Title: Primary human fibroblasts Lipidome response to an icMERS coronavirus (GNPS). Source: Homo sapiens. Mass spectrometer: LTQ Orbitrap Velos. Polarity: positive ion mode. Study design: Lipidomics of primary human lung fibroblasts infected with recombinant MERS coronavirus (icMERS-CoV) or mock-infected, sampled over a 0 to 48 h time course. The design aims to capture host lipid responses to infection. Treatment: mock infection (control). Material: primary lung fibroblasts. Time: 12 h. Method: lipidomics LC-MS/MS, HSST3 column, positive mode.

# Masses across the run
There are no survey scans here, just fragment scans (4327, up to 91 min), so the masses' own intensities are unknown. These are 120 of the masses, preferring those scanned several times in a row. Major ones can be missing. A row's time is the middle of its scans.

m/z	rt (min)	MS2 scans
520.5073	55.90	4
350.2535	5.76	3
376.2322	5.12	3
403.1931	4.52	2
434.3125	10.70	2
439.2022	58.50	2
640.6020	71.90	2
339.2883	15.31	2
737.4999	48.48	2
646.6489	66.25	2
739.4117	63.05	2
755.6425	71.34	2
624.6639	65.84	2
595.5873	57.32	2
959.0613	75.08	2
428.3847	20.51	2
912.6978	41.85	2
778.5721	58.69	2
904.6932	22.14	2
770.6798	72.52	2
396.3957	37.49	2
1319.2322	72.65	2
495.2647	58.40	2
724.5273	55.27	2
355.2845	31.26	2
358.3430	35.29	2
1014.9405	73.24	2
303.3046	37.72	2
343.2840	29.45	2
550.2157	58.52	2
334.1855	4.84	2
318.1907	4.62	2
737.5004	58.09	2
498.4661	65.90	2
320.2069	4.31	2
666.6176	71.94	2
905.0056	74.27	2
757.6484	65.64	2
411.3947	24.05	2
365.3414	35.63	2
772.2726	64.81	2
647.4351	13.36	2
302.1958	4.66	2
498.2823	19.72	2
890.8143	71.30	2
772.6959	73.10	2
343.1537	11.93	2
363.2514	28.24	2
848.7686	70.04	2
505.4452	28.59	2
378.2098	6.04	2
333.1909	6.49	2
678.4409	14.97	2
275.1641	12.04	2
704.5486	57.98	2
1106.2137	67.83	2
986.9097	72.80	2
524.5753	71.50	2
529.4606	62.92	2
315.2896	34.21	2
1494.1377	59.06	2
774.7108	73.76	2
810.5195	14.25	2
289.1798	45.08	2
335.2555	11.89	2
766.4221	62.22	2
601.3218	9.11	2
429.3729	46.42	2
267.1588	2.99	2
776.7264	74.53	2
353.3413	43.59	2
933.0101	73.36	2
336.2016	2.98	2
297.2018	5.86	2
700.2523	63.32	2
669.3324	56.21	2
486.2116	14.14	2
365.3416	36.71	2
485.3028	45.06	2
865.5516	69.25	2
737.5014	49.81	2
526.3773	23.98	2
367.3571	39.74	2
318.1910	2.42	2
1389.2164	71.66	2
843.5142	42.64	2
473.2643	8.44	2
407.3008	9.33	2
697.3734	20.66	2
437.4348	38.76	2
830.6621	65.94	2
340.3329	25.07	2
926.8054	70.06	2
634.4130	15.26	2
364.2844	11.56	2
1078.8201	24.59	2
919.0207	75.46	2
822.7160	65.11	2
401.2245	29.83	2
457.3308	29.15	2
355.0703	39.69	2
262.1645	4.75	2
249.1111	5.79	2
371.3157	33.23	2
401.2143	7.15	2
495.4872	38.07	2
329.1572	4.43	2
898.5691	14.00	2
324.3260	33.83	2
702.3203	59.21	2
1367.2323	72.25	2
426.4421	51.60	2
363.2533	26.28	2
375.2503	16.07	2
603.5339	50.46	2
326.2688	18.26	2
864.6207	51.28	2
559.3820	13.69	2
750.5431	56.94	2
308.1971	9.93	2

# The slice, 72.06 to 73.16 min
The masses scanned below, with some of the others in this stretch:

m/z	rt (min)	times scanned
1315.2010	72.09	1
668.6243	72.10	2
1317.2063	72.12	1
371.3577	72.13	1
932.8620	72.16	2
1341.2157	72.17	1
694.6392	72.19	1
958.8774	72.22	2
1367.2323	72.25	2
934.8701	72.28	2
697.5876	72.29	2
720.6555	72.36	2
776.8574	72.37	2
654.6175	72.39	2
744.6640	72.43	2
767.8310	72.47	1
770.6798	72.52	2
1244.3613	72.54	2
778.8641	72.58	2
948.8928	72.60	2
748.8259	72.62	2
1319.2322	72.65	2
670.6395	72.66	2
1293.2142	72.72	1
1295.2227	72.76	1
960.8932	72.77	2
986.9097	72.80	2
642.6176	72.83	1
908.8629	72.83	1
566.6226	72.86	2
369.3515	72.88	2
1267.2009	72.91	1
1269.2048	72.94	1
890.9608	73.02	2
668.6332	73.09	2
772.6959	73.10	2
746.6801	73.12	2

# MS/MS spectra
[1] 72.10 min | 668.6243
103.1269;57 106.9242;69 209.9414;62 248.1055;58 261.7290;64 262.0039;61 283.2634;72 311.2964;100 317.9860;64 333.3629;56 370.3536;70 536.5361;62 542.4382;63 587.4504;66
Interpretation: Best ion formula, uncertain: C45H80NO2+. The selected precursor is its M+2 isotope peak.

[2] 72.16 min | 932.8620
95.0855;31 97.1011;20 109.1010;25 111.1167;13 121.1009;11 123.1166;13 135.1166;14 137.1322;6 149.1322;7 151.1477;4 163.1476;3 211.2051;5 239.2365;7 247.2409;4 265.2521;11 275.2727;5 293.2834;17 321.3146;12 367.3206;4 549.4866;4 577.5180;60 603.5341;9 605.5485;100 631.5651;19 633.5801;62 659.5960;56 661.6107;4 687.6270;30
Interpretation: triacylglycerol; TG 56:2; C59H110O6; [M+NH4]+.

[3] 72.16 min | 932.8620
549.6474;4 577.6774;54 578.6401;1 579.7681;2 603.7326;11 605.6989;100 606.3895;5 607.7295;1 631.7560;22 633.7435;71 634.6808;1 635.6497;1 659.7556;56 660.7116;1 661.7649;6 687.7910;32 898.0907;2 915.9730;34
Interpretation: Best ion formula, uncertain: C59H114NO6+.

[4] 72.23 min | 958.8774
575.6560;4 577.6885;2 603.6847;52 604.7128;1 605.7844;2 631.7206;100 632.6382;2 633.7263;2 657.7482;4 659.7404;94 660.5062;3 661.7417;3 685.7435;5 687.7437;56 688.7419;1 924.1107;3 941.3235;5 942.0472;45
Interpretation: Best ion formula, uncertain: C61H116NO6+. A better scan would help confirm this.

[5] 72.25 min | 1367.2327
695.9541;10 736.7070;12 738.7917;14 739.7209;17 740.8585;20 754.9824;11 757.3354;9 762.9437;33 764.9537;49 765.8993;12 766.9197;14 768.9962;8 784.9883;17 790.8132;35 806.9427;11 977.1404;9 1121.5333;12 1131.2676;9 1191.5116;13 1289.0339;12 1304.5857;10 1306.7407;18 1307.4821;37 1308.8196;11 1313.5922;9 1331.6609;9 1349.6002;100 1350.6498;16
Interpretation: Ion formula C94H160NO4+; adduct and structure open. This ion alone may not settle the call. Much of the strong signal is not assigned to this ion.

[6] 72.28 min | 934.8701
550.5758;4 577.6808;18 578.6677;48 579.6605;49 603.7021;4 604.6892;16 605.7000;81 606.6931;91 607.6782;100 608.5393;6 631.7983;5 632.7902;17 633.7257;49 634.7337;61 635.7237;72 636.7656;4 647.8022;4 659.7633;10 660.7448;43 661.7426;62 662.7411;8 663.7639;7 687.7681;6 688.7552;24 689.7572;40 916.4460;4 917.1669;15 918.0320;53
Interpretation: Best ion formula, uncertain: C59H114NO6+. The selected precursor is its M+2 isotope peak.

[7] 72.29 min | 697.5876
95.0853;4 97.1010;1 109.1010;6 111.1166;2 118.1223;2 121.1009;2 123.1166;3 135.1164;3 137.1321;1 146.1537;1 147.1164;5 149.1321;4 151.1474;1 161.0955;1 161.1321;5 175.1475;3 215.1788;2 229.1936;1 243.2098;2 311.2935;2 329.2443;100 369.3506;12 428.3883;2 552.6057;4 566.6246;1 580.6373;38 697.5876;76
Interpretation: C47H78NaO2+; most likely C47H78O2 as [M+Na]+. No structure assigned. Likely class: Steroids and steroid derivatives.

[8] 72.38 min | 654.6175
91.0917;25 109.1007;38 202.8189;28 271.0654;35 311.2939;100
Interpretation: Ion formula C44H80NO2+; adduct and structure open.

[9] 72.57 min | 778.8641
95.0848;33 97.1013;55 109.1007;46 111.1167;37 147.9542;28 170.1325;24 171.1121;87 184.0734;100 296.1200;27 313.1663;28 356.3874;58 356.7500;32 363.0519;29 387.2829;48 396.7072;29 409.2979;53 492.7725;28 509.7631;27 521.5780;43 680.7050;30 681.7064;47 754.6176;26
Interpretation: Fragments with one fitting formula: 111.1167 C8H15+, 109.1007 C8H13+, 97.1013 C7H13+, 95.0848 C7H11+. Formula: undetermined. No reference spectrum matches.

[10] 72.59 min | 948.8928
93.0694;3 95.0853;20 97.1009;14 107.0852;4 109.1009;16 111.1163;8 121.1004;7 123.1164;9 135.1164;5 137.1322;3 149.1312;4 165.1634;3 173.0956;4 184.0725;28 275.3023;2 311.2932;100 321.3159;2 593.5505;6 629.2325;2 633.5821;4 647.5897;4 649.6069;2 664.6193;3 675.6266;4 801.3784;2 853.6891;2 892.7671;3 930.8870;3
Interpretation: C60H118NO6+; most likely C60H114O6 as [M+NH4]+. No structure assigned.

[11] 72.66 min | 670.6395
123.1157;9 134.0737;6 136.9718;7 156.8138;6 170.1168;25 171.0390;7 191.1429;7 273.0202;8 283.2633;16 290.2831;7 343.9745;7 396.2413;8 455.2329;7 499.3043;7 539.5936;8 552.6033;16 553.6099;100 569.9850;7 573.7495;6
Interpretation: Reads as inorganic or metal-containing ion.

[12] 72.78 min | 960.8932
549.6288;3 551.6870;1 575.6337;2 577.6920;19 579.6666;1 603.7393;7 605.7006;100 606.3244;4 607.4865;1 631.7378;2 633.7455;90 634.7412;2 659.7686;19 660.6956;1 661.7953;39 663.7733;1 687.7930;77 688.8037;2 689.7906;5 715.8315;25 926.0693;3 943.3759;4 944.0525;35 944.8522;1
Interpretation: Best ion formula, uncertain: C61H118NO6+. A better scan would help confirm this.

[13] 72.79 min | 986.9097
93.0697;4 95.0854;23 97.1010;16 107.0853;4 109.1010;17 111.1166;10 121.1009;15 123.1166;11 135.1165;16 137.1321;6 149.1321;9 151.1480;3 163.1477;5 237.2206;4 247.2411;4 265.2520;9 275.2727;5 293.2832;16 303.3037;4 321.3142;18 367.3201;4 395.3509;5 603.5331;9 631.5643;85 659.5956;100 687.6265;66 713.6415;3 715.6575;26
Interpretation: Lipid: TG 60:3 (C63H116O6, [M+NH4]+).

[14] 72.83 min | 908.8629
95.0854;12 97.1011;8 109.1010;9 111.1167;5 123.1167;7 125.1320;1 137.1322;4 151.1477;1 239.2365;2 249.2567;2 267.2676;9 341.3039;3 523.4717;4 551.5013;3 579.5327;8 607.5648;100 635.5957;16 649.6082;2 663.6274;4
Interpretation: Lipid: TG 54:0 (C57H110O6, [M+NH4]+). Only the total of carbons and double bonds is known.

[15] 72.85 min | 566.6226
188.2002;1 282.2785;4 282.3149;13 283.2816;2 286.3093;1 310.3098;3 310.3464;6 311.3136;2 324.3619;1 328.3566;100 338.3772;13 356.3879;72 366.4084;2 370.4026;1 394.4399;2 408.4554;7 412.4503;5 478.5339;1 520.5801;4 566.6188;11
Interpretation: Ion formula C38H80NO+; adduct and structure open. Likely class: Organonitrogen compounds.
Chance of each structure for C38H79NO [M+H]+:
  7% N-ethyl-N-octadecyloctadecan-1-amine oxide, CCCCCCCCCCCCCCCCCC[N+]([O-])(CC)CCCCCCCCCCCCCCCCCC
  5% N-ethoxy-N-octadecyloctadecan-1-amine, CCCCCCCCCCCCCCCCCCN(CCCCCCCCCCCCCCCCCC)OCC
  88% none of these

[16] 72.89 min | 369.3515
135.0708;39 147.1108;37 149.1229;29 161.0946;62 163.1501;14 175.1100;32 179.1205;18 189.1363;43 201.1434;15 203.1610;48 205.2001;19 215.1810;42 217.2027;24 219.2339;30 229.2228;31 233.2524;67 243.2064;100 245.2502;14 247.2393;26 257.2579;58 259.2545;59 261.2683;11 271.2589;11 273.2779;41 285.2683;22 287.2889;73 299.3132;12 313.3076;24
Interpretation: Ion formula C27H45+; adduct and structure open. A better scan would help confirm this. Much of the strong signal is not assigned to this ion.

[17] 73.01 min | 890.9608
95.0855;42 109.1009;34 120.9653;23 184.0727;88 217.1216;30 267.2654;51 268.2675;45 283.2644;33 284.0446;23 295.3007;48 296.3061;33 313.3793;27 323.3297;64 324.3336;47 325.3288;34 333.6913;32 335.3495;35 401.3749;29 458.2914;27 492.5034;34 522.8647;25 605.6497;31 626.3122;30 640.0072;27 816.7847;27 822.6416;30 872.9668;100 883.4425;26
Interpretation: Fragments with one fitting formula: 109.1009 C8H13+, 95.0855 C7H11+. Formula: undetermined. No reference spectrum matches.

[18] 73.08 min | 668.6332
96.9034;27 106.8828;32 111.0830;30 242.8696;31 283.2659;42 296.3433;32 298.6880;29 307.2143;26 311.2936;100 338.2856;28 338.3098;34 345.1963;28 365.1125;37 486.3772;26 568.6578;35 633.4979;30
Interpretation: Best ion formula, uncertain: C45H82NO2+.

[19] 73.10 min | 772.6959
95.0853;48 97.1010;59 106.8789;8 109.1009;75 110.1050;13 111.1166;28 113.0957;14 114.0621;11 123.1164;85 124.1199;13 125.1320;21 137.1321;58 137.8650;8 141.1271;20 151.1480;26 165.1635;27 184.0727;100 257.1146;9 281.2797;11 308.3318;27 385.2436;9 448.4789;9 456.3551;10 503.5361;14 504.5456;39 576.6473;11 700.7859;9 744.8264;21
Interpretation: Fragments with one fitting formula: 137.1321 C10H17+, 123.1164 C9H15+, 109.1009 C8H13+, 97.1010 C7H13+, 95.0853 C7H11+. Formula: undetermined. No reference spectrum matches.

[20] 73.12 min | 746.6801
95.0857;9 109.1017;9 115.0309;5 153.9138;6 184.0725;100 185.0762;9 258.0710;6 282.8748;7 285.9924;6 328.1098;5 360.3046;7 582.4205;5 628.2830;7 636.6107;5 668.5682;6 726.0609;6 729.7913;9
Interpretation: Fragments with one fitting formula: 109.1017 C8H13+, 95.0857 C7H11+. Formula: undetermined. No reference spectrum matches.

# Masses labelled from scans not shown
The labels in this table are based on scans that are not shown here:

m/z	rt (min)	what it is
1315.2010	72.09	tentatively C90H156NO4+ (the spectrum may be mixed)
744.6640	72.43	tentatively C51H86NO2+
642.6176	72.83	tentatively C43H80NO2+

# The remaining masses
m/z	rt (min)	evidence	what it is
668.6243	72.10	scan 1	perhaps an isotope peak of C45H80NO2+
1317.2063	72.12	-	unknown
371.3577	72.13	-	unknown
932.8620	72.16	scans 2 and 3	TG 56:2, C59H110O6 [M+NH4]+
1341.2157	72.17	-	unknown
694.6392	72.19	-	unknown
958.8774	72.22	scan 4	tentatively C61H116NO6+
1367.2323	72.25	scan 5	probably C94H160NO4+ (the spectrum may be mixed)
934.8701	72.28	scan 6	perhaps an isotope peak of C59H114NO6+
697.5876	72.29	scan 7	probably C47H78O2 [M+Na]+
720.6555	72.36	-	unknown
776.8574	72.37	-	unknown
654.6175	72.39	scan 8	C44H80NO2+
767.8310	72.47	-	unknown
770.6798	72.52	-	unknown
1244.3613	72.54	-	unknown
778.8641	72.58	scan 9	unknown
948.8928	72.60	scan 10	probably C60H114O6 [M+NH4]+
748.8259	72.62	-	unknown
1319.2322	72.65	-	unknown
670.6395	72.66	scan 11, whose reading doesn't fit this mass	unknown
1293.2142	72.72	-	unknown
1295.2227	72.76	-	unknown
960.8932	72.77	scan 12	tentatively C61H118NO6+
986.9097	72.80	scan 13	TG 60:3, C63H116O6 [M+NH4]+
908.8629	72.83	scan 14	TG 54:0, C57H110O6 [M+NH4]+
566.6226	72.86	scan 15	C38H80NO+
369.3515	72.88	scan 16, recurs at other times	probably C27H45+ (the spectrum may be mixed) (perhaps background, or a peak's tail)
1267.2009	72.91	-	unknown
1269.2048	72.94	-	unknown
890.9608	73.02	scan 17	unknown
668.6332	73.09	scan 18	tentatively C45H82NO2+
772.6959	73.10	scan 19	unknown
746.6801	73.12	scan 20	unknown